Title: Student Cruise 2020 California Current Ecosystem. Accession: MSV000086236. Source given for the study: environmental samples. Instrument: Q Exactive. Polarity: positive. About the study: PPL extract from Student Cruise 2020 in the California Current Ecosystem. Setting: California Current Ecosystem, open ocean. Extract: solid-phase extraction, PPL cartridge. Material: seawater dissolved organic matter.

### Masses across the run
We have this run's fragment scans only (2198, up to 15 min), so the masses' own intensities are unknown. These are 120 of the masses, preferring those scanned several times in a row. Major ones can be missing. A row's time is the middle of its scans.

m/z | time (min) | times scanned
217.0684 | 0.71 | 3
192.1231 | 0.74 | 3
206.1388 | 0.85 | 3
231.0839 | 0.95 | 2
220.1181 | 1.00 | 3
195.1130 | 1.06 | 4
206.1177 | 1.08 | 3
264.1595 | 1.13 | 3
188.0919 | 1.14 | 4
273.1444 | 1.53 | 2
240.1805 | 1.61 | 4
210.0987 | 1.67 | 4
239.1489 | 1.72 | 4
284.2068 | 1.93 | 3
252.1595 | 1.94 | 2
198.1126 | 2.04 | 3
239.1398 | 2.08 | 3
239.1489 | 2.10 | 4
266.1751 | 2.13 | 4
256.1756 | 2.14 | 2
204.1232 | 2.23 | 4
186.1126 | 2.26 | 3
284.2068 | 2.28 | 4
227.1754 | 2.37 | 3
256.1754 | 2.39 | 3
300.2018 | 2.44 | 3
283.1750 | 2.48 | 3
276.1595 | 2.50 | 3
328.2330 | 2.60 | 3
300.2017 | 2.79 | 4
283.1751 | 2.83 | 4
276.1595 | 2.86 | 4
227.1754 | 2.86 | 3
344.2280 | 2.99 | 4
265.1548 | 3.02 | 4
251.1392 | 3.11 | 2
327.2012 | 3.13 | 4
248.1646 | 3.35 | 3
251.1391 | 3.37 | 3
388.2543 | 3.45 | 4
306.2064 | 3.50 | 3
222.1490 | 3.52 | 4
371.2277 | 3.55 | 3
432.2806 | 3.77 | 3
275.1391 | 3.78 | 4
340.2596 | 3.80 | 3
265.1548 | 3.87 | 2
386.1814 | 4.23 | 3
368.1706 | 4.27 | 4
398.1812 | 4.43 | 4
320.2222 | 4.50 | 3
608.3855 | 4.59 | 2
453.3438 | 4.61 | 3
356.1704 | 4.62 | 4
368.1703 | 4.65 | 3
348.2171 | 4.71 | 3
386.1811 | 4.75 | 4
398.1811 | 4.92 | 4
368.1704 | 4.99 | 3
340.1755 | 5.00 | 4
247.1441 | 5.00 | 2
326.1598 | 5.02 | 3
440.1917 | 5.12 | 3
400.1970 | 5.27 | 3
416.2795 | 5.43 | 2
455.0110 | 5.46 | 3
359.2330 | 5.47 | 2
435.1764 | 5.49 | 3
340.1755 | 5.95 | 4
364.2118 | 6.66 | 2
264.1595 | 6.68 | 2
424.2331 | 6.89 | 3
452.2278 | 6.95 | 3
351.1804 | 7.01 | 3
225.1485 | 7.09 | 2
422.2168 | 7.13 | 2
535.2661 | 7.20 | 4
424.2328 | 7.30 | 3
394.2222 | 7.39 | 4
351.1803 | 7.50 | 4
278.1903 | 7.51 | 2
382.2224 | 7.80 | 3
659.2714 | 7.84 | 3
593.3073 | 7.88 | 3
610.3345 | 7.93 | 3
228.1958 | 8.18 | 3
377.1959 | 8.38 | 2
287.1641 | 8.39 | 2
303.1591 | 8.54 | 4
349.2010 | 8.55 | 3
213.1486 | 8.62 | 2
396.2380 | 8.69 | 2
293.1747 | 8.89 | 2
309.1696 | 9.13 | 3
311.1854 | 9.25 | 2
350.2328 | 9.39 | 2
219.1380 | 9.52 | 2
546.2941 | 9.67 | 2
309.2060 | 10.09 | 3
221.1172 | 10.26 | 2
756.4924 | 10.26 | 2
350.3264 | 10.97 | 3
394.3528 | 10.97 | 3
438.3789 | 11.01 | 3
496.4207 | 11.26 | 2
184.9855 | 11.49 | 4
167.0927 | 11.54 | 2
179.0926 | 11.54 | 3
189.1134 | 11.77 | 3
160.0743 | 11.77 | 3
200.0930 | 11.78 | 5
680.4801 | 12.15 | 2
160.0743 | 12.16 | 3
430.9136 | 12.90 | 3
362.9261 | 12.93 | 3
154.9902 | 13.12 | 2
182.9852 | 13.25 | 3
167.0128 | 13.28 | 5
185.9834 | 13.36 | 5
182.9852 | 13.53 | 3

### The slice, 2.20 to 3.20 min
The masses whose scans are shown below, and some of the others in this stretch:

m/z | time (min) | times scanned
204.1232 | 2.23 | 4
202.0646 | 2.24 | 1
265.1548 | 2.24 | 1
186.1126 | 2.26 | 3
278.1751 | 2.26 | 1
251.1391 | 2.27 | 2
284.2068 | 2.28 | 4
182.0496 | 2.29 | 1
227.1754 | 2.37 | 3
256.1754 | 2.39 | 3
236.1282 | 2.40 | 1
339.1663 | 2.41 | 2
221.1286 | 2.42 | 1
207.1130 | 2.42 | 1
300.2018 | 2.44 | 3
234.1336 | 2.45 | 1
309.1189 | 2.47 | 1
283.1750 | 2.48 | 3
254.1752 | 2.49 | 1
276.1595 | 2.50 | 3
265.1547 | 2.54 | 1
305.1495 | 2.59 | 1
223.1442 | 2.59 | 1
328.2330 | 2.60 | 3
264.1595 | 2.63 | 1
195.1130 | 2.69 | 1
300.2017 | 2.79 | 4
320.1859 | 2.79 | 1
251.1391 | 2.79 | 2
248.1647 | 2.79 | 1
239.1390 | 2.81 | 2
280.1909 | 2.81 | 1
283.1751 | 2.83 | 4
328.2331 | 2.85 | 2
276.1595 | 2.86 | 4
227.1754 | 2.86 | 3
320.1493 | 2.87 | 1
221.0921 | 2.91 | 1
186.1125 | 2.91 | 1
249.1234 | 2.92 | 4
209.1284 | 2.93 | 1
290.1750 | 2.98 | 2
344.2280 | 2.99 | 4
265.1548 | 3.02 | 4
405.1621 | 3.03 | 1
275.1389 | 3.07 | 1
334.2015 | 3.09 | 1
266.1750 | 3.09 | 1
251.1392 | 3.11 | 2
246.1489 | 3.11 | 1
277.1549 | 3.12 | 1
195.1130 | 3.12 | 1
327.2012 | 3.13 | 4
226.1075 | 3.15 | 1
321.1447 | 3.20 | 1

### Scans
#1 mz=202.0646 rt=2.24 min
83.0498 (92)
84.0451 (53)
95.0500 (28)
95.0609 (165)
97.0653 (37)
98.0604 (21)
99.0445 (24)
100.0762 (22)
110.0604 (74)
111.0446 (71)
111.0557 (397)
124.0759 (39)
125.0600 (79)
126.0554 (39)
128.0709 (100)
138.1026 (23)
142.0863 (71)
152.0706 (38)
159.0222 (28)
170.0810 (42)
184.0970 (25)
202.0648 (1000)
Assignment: Best ion formula, uncertain: C7H12N3O2S+.
Peak assignments: m/z 202.0648 C7H12N3O2S+ precursor; m/z 159.0222 C5H7N2O2S+ loss of C2H5N; m/z 142.0863 C7H12NO2+ loss of N2S; m/z 138.1026 C7H12N3+ loss of O2S; m/z 128.0709 C6H10NO2+ loss of CH2N2S; m/z 126.0554 C6H8NO2+ loss of CH4N2S; m/z 124.0759 C7H10NO+ loss of H2N2OS; m/z 111.0557 C5H7N2O+ loss of C2H5NOS; m/z 111.0446 C6H7O2+ loss of CH5N3S; m/z 110.0604 C6H8NO+ loss of CH4N2OS; m/z 100.0762 C5H10NO+; m/z 99.0445 C5H7O2+; m/z 98.0604 C5H8NO+; m/z 95.0609 C5H7N2+; m/z 95.0500 C6H7O+; m/z 84.0451 C4H6NO+; m/z 83.0498 C5H7O+

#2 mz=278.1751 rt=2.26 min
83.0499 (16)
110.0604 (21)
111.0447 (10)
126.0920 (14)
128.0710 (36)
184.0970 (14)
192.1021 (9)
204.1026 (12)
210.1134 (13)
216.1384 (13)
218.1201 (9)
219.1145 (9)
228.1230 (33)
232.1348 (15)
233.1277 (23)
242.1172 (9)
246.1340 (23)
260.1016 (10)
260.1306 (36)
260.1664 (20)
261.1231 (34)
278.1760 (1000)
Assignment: Composition C16H24NO3+; not identified further.
Peak assignments: m/z 278.1760 C16H24NO3+ precursor; m/z 232.1348 C14H18NO2+ loss of C2H6O; m/z 216.1384 C14H18NO+ loss of C2H6O2; m/z 210.1134 C11H16NO3+ loss of C5H8; m/z 204.1026 C12H14NO2+ loss of C4H10O; m/z 192.1021 C11H14NO2+ loss of C5H10O; m/z 184.0970 C9H14NO3+ loss of C7H10; m/z 128.0710 C6H10NO2+; m/z 126.0920 C7H12NO+; m/z 111.0447 C6H7O2+; m/z 110.0604 C6H8NO+; m/z 83.0499 C5H7O+

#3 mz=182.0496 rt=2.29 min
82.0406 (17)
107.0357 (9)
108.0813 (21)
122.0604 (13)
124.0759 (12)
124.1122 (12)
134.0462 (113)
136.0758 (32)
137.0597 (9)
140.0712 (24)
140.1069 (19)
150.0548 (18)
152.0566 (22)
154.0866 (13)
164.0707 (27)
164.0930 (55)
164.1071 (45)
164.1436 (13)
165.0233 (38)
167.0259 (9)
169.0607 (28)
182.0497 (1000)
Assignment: Likely formula C6H7N5S ([M+H]+, ion C6H8N5S+).

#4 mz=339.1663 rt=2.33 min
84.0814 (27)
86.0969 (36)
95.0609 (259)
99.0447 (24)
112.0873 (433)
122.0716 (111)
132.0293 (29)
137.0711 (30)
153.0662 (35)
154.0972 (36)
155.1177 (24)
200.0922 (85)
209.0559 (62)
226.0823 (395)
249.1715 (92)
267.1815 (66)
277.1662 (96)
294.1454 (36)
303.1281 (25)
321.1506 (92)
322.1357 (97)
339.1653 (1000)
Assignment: Formula candidates: C15H23N4O5+ 0.69. The first would be C15H22N4O5 as [M+H]+. Assuming C15H23N4O5+: fragment formulas: 294.1454 C14H20N3O4+, 277.1662 C14H21N4O2+, 267.1815 C13H23N4O2+, 249.1715 C13H21N4O+, 226.0823 C9H12N3O4+, 209.0559 C9H9N2O4+, 200.0922 C9H14NO4+, 155.1177 C8H15N2O+, 154.0972 C7H12N3O+, 153.0662 C7H9N2O2+, 137.0711 C7H9N2O+, 132.0293 C4H6NO4+, 122.0716 C6H8N3+, 112.0873 C5H10N3+, 99.0447 C5H7O2+, 95.0609 C5H7N2+, 86.0969 C5H12N+, 84.0814 C5H10N+.

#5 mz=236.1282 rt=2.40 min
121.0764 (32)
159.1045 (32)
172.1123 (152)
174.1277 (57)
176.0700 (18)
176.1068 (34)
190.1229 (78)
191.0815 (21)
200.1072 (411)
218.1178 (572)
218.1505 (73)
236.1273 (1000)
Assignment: Formula candidates: C13H18NO3+ 0.97. The first would be C13H17NO3 as [M+H]+. Assuming C13H18NO3+: peaks explained: 218.1178 C13H16NO2+, 200.1072 C13H14NO+, 190.1229 C12H16NO+, 176.1068 C11H14NO+, 174.1277 C12H16N+, 172.1123 C12H14N+. Neutral losses: H2O to 218.1178, 2 H2O to 200.1072, CH2O2 to 190.1229, CH2O2 + H2O to 172.1123.

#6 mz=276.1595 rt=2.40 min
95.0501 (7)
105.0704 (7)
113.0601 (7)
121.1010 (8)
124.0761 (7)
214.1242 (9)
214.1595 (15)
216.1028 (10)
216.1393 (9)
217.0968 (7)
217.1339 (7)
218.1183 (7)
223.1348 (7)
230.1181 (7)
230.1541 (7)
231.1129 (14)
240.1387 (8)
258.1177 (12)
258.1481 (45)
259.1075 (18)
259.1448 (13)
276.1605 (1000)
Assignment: Composition C16H22NO3+; not identified further.
Structure candidates for C16H21NO3 [M+H]+, most likely first: Annotine, CC12CC34C5CCCN3CC=CC4(O)C1CC5OC2=O: 18%; none of these: 82%
Peak assignments: m/z 276.1605 C16H22NO3+ precursor; m/z 240.1387 C16H18NO+ loss of 2 H2O; m/z 230.1541 C15H20NO+ loss of CH2O2; m/z 230.1181 C14H16NO2+ loss of C2H6O; m/z 218.1183 C13H16NO2+ loss of C3H6O; m/z 216.1393 C14H18NO+ loss of C2H4O2; m/z 216.1028 C13H14NO2+ loss of C3H8O; m/z 214.1595 C15H20N+ loss of CH2O3; m/z 214.1242 C14H16NO+ loss of C2H6O2; m/z 124.0761 C7H10NO+; m/z 113.0601 C6H9O2+; m/z 105.0704 C8H9+; m/z 95.0501 C6H7O+

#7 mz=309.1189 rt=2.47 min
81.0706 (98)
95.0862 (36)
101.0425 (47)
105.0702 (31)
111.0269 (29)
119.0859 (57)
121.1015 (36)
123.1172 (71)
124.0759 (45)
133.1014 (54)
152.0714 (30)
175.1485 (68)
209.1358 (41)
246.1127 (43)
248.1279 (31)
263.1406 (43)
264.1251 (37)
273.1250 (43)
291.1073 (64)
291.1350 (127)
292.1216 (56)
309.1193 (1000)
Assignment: Low-mass fragments fit 152.0714 C8H10NO2+, 124.0759 C7H10NO+, 105.0702 C8H9+, 95.0862 C7H11+, 81.0706 C6H9+.

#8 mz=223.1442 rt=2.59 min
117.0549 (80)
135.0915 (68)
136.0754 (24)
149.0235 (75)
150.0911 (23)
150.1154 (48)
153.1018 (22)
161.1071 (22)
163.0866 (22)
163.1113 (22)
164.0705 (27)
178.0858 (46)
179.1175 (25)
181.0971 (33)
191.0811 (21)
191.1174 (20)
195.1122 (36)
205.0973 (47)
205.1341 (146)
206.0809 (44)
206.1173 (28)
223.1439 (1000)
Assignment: Best ion formula, uncertain: C12H19N2O2+. The call may need more than this one scan.
Peak assignments: m/z 223.1439 C12H19N2O2+ precursor; m/z 206.1173 C12H16NO2+ loss of NH3; m/z 205.1341 C12H17N2O+ loss of H2O; m/z 181.0971 C9H13N2O2+ loss of C3H6; m/z 164.0705 C9H10NO2+ loss of C3H9N; m/z 163.0866 C9H11N2O+ loss of C3H8O; m/z 161.1071 C10H13N2+ loss of C2H6O2; m/z 153.1018 C8H13N2O+ loss of C4H6O; m/z 150.1154 C9H14N2+•; m/z 150.0911 C9H12NO+ loss of C3H7NO; m/z 136.0754 C8H10NO+ loss of C4H9NO; m/z 135.0915 C8H11N2+ loss of C4H8O2

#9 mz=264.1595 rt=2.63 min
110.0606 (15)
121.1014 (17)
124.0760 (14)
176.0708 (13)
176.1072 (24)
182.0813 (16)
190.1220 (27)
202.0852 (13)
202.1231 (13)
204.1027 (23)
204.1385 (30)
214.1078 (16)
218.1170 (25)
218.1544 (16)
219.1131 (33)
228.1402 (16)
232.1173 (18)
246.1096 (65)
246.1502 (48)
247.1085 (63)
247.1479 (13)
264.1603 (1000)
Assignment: Likely formula C15H21NO3 ([M+H]+, ion C15H22NO3+).
Peak assignments: m/z 264.1603 C15H22NO3+ precursor; m/z 246.1502 C15H20NO2+ loss of H2O; m/z 218.1544 C14H20NO+ loss of CH2O2; m/z 204.1385 C13H18NO+ loss of C2H4O2; m/z 204.1027 C12H14NO2+ loss of C3H8O; m/z 202.1231 C13H16NO+ loss of C2H6O2; m/z 182.0813 C9H12NO3+ loss of C6H10; m/z 176.1072 C11H14NO+ loss of C4H8O2; m/z 176.0708 C10H10NO2+ loss of C5H12O; m/z 124.0760 C7H10NO+; m/z 110.0606 C6H8NO+

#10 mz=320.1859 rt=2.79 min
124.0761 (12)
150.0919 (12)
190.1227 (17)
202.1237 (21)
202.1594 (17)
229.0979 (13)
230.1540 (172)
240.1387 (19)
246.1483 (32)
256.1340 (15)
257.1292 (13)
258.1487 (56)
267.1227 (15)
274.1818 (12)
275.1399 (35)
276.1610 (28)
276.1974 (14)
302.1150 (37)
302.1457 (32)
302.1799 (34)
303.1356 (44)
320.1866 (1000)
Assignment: Composition C18H26NO4+; not identified further.

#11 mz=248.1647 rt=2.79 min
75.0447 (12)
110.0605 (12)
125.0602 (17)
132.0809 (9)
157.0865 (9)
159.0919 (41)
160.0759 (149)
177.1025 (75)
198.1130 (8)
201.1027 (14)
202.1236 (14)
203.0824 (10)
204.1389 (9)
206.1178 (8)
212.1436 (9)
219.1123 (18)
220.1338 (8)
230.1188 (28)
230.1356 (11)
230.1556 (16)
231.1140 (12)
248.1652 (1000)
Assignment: Best ion formula, uncertain: C15H22NO2+.
Peak assignments: m/z 248.1652 C15H22NO2+ precursor; m/z 230.1556 C15H20NO+ loss of H2O; m/z 220.1338 C13H18NO2+ loss of C2H4; m/z 212.1436 C15H18N+ loss of 2 H2O; m/z 206.1178 C12H16NO2+ loss of C3H6; m/z 204.1389 C13H18NO+ loss of C2H4O; m/z 202.1236 C13H16NO+ loss of C2H6O; m/z 160.0759 C10H10NO+ loss of C5H12O; m/z 132.0809 C9H10N+; m/z 125.0602 C7H9O2+; m/z 110.0605 C6H8NO+; m/z 75.0447 C3H7O2+

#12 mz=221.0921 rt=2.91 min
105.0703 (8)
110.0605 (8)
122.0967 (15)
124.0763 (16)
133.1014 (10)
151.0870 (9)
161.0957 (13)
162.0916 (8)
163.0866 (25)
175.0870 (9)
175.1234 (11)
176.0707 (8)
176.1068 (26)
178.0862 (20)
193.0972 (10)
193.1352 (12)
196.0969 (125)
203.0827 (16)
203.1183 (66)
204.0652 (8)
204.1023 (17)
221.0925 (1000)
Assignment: Best ion formula, uncertain: C11H13N2O3+. The call may need more than this one scan.

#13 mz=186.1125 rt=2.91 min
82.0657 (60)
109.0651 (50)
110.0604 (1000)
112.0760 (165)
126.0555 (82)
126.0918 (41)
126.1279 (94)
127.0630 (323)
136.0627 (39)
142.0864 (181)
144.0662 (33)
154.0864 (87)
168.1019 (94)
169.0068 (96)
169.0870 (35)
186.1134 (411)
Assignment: Composition C9H16NO3+; not identified further.
Peak assignments: m/z 186.1134 C9H16NO3+ precursor; m/z 168.1019 C9H14NO2+ loss of H2O; m/z 154.0864 C8H12NO2+ loss of CH4O; m/z 142.0864 C7H12NO2+ loss of C2H4O; m/z 126.0918 C7H12NO+ loss of C2H4O2; m/z 126.0555 C6H8NO2+ loss of C3H8O; m/z 112.0760 C6H10NO+ loss of C3H6O2; m/z 110.0604 C6H8NO+ loss of C3H8O2; m/z 109.0651 C7H9O+ loss of C2H7NO2; m/z 82.0657 C5H8N+

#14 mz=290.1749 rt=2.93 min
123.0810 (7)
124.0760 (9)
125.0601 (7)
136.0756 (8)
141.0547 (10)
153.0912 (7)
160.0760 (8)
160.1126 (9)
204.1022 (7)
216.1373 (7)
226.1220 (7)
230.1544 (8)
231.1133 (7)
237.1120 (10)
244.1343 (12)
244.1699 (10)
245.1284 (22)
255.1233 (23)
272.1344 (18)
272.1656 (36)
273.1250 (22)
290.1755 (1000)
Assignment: Best ion formula, uncertain: C17H24NO3+.
Peak assignments: m/z 290.1755 C17H24NO3+ precursor; m/z 272.1656 C17H22NO2+ loss of H2O; m/z 244.1699 C16H22NO+ loss of CH2O2; m/z 244.1343 C15H18NO2+ loss of C2H6O; m/z 230.1544 C15H20NO+ loss of C2H4O2; m/z 204.1022 C12H14NO2+ loss of C5H10O; m/z 160.1126 C11H14N+; m/z 160.0760 C10H10NO+; m/z 153.0912 C9H13O2+; m/z 141.0547 C7H9O3+; m/z 136.0756 C8H10NO+; m/z 125.0601 C7H9O2+; m/z 124.0760 C7H10NO+; m/z 123.0810 C8H11O+

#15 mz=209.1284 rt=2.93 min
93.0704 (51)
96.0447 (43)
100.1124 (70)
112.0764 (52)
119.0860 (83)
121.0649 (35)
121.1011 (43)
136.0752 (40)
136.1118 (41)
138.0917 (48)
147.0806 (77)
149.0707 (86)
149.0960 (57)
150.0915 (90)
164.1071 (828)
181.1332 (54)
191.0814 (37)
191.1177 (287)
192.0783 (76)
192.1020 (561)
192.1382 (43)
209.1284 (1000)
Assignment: Best ion formula, uncertain: C11H17N2O2+.
Peak assignments: m/z 209.1284 C11H17N2O2+ precursor; m/z 192.1020 C11H14NO2+ loss of NH3; m/z 191.1177 C11H15N2O+ loss of H2O; m/z 181.1332 C10H17N2O+ loss of CO; m/z 164.1071 C10H14NO+ loss of CH3NO; m/z 150.0915 C9H12NO+ loss of C2H5NO; m/z 149.0960 C10H13O+ loss of CH4N2O; m/z 149.0707 C8H9N2O+ loss of C3H8O; m/z 147.0806 C10H11O+ loss of CH6N2O; m/z 138.0917 C8H12NO+ loss of C3H5NO; m/z 136.1118 C9H14N+ loss of C2H3NO2; m/z 136.0752 C8H10NO+ loss of C3H7NO; m/z 121.0649 C8H9O+ loss of C3H8N2O; m/z 119.0860 C9H11+ loss of C2H6N2O2; m/z 112.0764 C6H10NO+ loss of C5H7NO; m/z 100.1124 C6H14N+; m/z 96.0447 C5H6NO+; m/z 93.0704 C7H9+

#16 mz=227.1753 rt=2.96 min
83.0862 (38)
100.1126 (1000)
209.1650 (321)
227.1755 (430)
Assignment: Composition C12H23N2O2+; not identified further.
Peak assignments: m/z 227.1755 C12H23N2O2+ precursor; m/z 209.1650 C12H21N2O+ loss of H2O; m/z 100.1126 C6H14N+

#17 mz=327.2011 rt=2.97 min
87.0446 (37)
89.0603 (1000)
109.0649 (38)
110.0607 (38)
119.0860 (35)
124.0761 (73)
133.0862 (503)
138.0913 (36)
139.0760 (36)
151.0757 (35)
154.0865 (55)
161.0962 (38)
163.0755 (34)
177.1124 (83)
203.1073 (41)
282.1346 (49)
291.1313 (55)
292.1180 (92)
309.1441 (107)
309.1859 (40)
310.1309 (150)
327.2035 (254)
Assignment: [M+H]+ of C14H30O8; a weak lead is heptaethylene glycol, OCCOCCOCCOCCOCCOCCOCCO or something close to it.
Structure candidates for C14H30O8 [M+H]+, most likely first: heptaethylene glycol, OCCOCCOCCOCCOCCOCCOCCO: 13%; none of these: 87%
Peak assignments: m/z 327.2035 C14H31O8+ precursor; m/z 177.1124 C8H17O4+; m/z 89.0603 C4H9O2+

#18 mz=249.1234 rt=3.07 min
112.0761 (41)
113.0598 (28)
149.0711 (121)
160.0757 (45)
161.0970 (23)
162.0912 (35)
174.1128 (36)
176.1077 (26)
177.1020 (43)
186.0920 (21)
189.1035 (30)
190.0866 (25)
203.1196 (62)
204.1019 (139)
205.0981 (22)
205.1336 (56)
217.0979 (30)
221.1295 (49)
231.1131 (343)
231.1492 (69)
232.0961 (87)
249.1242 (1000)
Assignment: Composition C13H17N2O3+; not identified further.
Peak assignments: m/z 249.1242 C13H17N2O3+ precursor; m/z 231.1131 C13H15N2O2+ loss of H2O; m/z 221.1295 C12H17N2O2+ loss of CO; m/z 217.0979 C12H13N2O2+ loss of CH4O; m/z 205.1336 C12H17N2O+ loss of CO2; m/z 205.0981 C11H13N2O2+ loss of C2H4O; m/z 204.1019 C12H14NO2+ loss of CH3NO; m/z 190.0866 C11H12NO2+ loss of C2H5NO; m/z 189.1035 C11H13N2O+ loss of C2H4O2; m/z 186.0920 C12H12NO+ loss of CH5NO2; m/z 177.1020 C10H13N2O+ loss of C3H4O2; m/z 176.1077 C11H14NO+ loss of C2H3NO2; m/z 162.0912 C10H12NO+ loss of C3H5NO2; m/z 161.0970 C11H13O+ loss of C2H4N2O2; m/z 160.0757 C10H10NO+ loss of C3H7NO2; m/z 149.0711 C8H9N2O+; m/z 113.0598 C6H9O2+; m/z 112.0761 C6H10NO+

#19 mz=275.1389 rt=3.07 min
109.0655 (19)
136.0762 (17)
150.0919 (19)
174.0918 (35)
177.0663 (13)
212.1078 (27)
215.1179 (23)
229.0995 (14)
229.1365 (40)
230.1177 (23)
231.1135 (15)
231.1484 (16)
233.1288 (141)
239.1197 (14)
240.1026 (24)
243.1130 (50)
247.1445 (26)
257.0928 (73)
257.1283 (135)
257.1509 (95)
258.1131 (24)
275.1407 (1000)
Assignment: Composition C15H19N2O3+; not identified further.
Peak assignments: m/z 275.1407 C15H19N2O3+ precursor; m/z 258.1131 C15H16NO3+ loss of NH3; m/z 247.1445 C14H19N2O2+ loss of CO; m/z 243.1130 C14H15N2O2+ loss of CH4O; m/z 240.1026 C15H14NO2+ loss of H2O + NH3; m/z 233.1288 C13H17N2O2+ loss of C2H2O; m/z 231.1135 C13H15N2O2+ loss of C2H4O; m/z 230.1177 C14H16NO2+ loss of CH3NO; m/z 215.1179 C13H15N2O+ loss of C2H4O2; m/z 212.1078 C14H14NO+ loss of CH5NO2; m/z 177.0663 C9H9N2O2+ loss of C6H10O; m/z 174.0918 C11H12NO+; m/z 150.0919 C9H12NO+; m/z 136.0762 C8H10NO+; m/z 109.0655 C7H9O+

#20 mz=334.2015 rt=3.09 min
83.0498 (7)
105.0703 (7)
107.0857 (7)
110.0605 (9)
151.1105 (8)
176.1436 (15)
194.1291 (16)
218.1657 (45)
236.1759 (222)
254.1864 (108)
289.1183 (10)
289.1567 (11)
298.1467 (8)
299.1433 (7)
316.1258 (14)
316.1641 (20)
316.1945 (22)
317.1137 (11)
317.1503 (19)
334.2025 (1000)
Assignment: Best ion formula, uncertain: C19H28NO4+. This scan alone may not settle the call.

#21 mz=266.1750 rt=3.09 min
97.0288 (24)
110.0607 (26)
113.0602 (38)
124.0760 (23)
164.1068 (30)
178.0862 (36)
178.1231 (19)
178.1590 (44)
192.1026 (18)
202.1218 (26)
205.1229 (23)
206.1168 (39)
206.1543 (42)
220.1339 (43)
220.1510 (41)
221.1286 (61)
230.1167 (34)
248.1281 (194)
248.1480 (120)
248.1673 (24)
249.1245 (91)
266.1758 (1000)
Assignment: Likely formula C15H23NO3 ([M+H]+, ion C15H24NO3+).

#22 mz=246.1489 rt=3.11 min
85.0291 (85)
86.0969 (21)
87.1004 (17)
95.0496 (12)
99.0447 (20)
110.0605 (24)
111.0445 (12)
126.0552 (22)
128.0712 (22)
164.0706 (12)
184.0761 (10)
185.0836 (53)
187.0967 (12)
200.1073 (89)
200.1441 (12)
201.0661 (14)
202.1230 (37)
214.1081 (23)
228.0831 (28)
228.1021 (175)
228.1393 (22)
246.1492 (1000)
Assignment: Best ion formula, uncertain: C15H20NO2+.
Peak assignments: m/z 246.1492 C15H20NO2+ precursor; m/z 228.1393 C15H18NO+ loss of H2O; m/z 202.1230 C13H16NO+ loss of C2H4O; m/z 200.1441 C14H18N+ loss of CH2O2; m/z 200.1073 C13H14NO+ loss of C2H6O; m/z 185.0836 C12H11NO+•; m/z 184.0761 C12H10NO+; m/z 164.0706 C9H10NO2+ loss of C6H10; m/z 128.0712 C6H10NO2+; m/z 126.0552 C6H8NO2+; m/z 111.0445 C6H7O2+; m/z 110.0605 C6H8NO+; m/z 99.0447 C5H7O2+; m/z 95.0496 C6H7O+; m/z 86.0969 C5H12N+; m/z 85.0291 C4H5O2+

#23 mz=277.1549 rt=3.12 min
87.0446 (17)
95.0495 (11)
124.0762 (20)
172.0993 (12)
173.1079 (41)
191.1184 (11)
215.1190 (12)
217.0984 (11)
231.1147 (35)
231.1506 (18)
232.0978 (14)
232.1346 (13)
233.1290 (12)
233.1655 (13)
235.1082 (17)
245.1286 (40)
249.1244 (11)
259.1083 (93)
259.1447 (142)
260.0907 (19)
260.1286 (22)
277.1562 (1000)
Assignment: Composition C15H21N2O3+; not identified further.
Peak assignments: m/z 277.1562 C15H21N2O3+ precursor; m/z 260.1286 C15H18NO3+ loss of NH3; m/z 259.1447 C15H19N2O2+ loss of H2O; m/z 249.1244 C13H17N2O3+ loss of C2H4; m/z 245.1286 C14H17N2O2+ loss of CH4O; m/z 235.1082 C12H15N2O3+ loss of C3H6; m/z 233.1655 C14H21N2O+ loss of CO2; m/z 233.1290 C13H17N2O2+ loss of C2H4O; m/z 232.1346 C14H18NO2+ loss of CH3NO; m/z 232.0978 C13H14NO3+ loss of C2H7N; m/z 231.1506 C14H19N2O+ loss of CH2O2; m/z 217.0984 C12H13N2O2+ loss of C3H8O; m/z 215.1190 C13H15N2O+ loss of C2H6O2; m/z 191.1184 C11H15N2O+ loss of C4H6O2; m/z 173.1079 C11H13N2+; m/z 124.0762 C7H10NO+; m/z 95.0495 C6H7O+; m/z 87.0446 C4H7O2+

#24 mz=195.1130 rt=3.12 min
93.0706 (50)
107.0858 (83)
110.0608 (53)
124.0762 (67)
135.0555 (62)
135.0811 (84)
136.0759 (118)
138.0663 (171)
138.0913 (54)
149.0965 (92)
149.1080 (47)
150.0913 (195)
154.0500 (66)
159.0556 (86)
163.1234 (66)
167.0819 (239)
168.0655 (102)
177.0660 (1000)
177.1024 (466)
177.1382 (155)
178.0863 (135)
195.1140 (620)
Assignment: Best ion formula, uncertain: C10H15N2O2+.

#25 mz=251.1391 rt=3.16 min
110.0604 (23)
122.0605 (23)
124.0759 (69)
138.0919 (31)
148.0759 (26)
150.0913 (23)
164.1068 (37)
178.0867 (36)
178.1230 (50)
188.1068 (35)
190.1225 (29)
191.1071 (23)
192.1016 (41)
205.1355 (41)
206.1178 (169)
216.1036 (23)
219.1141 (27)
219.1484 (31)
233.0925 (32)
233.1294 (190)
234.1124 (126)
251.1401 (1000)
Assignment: Likely formula C13H18N2O3 ([M+H]+, ion C13H19N2O3+).
Peak assignments: m/z 251.1401 C13H19N2O3+ precursor; m/z 234.1124 C13H16NO3+ loss of NH3; m/z 233.1294 C13H17N2O2+ loss of H2O; m/z 219.1141 C12H15N2O2+ loss of CH4O; m/z 216.1036 C13H14NO2+ loss of H2O + NH3; m/z 206.1178 C12H16NO2+ loss of CH3NO; m/z 192.1016 C11H14NO2+ loss of C2H5NO; m/z 191.1071 C12H15O2+ loss of CH4N2O; m/z 190.1225 C12H16NO+ loss of CH3NO2; m/z 188.1068 C12H14NO+ loss of CH5NO2; m/z 178.1230 C11H16NO+ loss of C2H3NO2; m/z 178.0867 C10H12NO2+ loss of C3H7NO; m/z 164.1068 C10H14NO+ loss of C3H5NO2; m/z 150.0913 C9H12NO+; m/z 148.0759 C9H10NO+; m/z 138.0919 C8H12NO+; m/z 124.0759 C7H10NO+; m/z 122.0605 C7H8NO+; m/z 110.0604 C6H8NO+

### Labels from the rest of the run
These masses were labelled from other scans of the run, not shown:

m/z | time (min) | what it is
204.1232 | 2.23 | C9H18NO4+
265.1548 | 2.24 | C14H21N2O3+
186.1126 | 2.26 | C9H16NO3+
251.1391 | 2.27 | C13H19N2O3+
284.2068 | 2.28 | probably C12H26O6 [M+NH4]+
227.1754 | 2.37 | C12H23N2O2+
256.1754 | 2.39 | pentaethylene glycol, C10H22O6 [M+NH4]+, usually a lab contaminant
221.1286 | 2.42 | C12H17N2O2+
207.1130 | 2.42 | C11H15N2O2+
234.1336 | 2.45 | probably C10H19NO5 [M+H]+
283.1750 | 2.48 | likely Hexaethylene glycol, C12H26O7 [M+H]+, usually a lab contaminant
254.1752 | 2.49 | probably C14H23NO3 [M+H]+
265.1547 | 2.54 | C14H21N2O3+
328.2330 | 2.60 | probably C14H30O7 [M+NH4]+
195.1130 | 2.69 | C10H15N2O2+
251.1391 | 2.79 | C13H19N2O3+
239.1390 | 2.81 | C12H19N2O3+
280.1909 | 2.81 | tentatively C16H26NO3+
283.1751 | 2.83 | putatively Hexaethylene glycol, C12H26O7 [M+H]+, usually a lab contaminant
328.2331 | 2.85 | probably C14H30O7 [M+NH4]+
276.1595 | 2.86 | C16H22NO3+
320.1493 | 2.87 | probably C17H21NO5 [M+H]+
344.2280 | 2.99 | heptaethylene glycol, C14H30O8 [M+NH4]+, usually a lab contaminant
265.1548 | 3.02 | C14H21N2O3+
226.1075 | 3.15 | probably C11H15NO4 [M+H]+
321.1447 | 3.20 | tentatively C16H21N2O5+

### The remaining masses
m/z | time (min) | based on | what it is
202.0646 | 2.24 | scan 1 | tentatively C7H12N3O2S+
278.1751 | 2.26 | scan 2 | C16H24NO3+
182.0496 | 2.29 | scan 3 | probably C6H7N5S [M+H]+
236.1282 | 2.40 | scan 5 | no label
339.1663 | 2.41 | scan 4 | no label
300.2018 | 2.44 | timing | probably [M+NH4]+ of the molecule that gives 283.1750 (likely Hexaethylene glycol), usually a lab contaminant
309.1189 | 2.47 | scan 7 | no label
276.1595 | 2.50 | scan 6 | C16H22NO3+
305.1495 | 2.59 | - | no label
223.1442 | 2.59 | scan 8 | tentatively C12H19N2O2+
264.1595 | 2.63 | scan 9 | probably C15H21NO3 [M+H]+
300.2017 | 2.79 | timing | probably [M+NH4]+ of the molecule that gives 283.1751 (putatively Hexaethylene glycol), usually a lab contaminant
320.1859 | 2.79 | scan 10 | probably C18H26NO4+
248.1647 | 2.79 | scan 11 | tentatively C15H22NO2+
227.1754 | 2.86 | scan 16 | C12H23N2O2+
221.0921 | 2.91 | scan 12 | tentatively C11H13N2O3+
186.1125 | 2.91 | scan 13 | C9H16NO3+
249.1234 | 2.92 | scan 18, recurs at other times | C13H17N2O3+ (perhaps background, or a peak's tail)
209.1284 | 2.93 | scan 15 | tentatively C11H17N2O2+
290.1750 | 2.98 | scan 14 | tentatively C17H24NO3+
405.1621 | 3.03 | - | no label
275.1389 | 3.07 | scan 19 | C15H19N2O3+
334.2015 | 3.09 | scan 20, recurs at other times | tentatively C19H28NO4+ (perhaps background, or a peak's tail)
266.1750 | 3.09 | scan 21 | probably C15H23NO3 [M+H]+
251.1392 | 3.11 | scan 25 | probably C13H18N2O3 [M+H]+
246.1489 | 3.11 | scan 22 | tentatively C15H20NO2+
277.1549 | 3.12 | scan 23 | C15H21N2O3+
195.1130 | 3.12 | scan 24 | tentatively C10H15N2O2+
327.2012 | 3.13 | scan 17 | tentatively heptaethylene glycol or an isomer, C14H30O8 [M+H]+, usually a lab contaminant

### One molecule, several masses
- At 2.48 min, 2 masses probably come from one molecule, likely Hexaethylene glycol (C12H26O7), usually a lab contaminant: 283.1750 [M+H]+ and 300.2018 [M+NH4]+.
- At 2.83 min, 2 masses probably come from one molecule, putatively Hexaethylene glycol (C12H26O7), usually a lab contaminant: 283.1751 [M+H]+ and 300.2017 [M+NH4]+.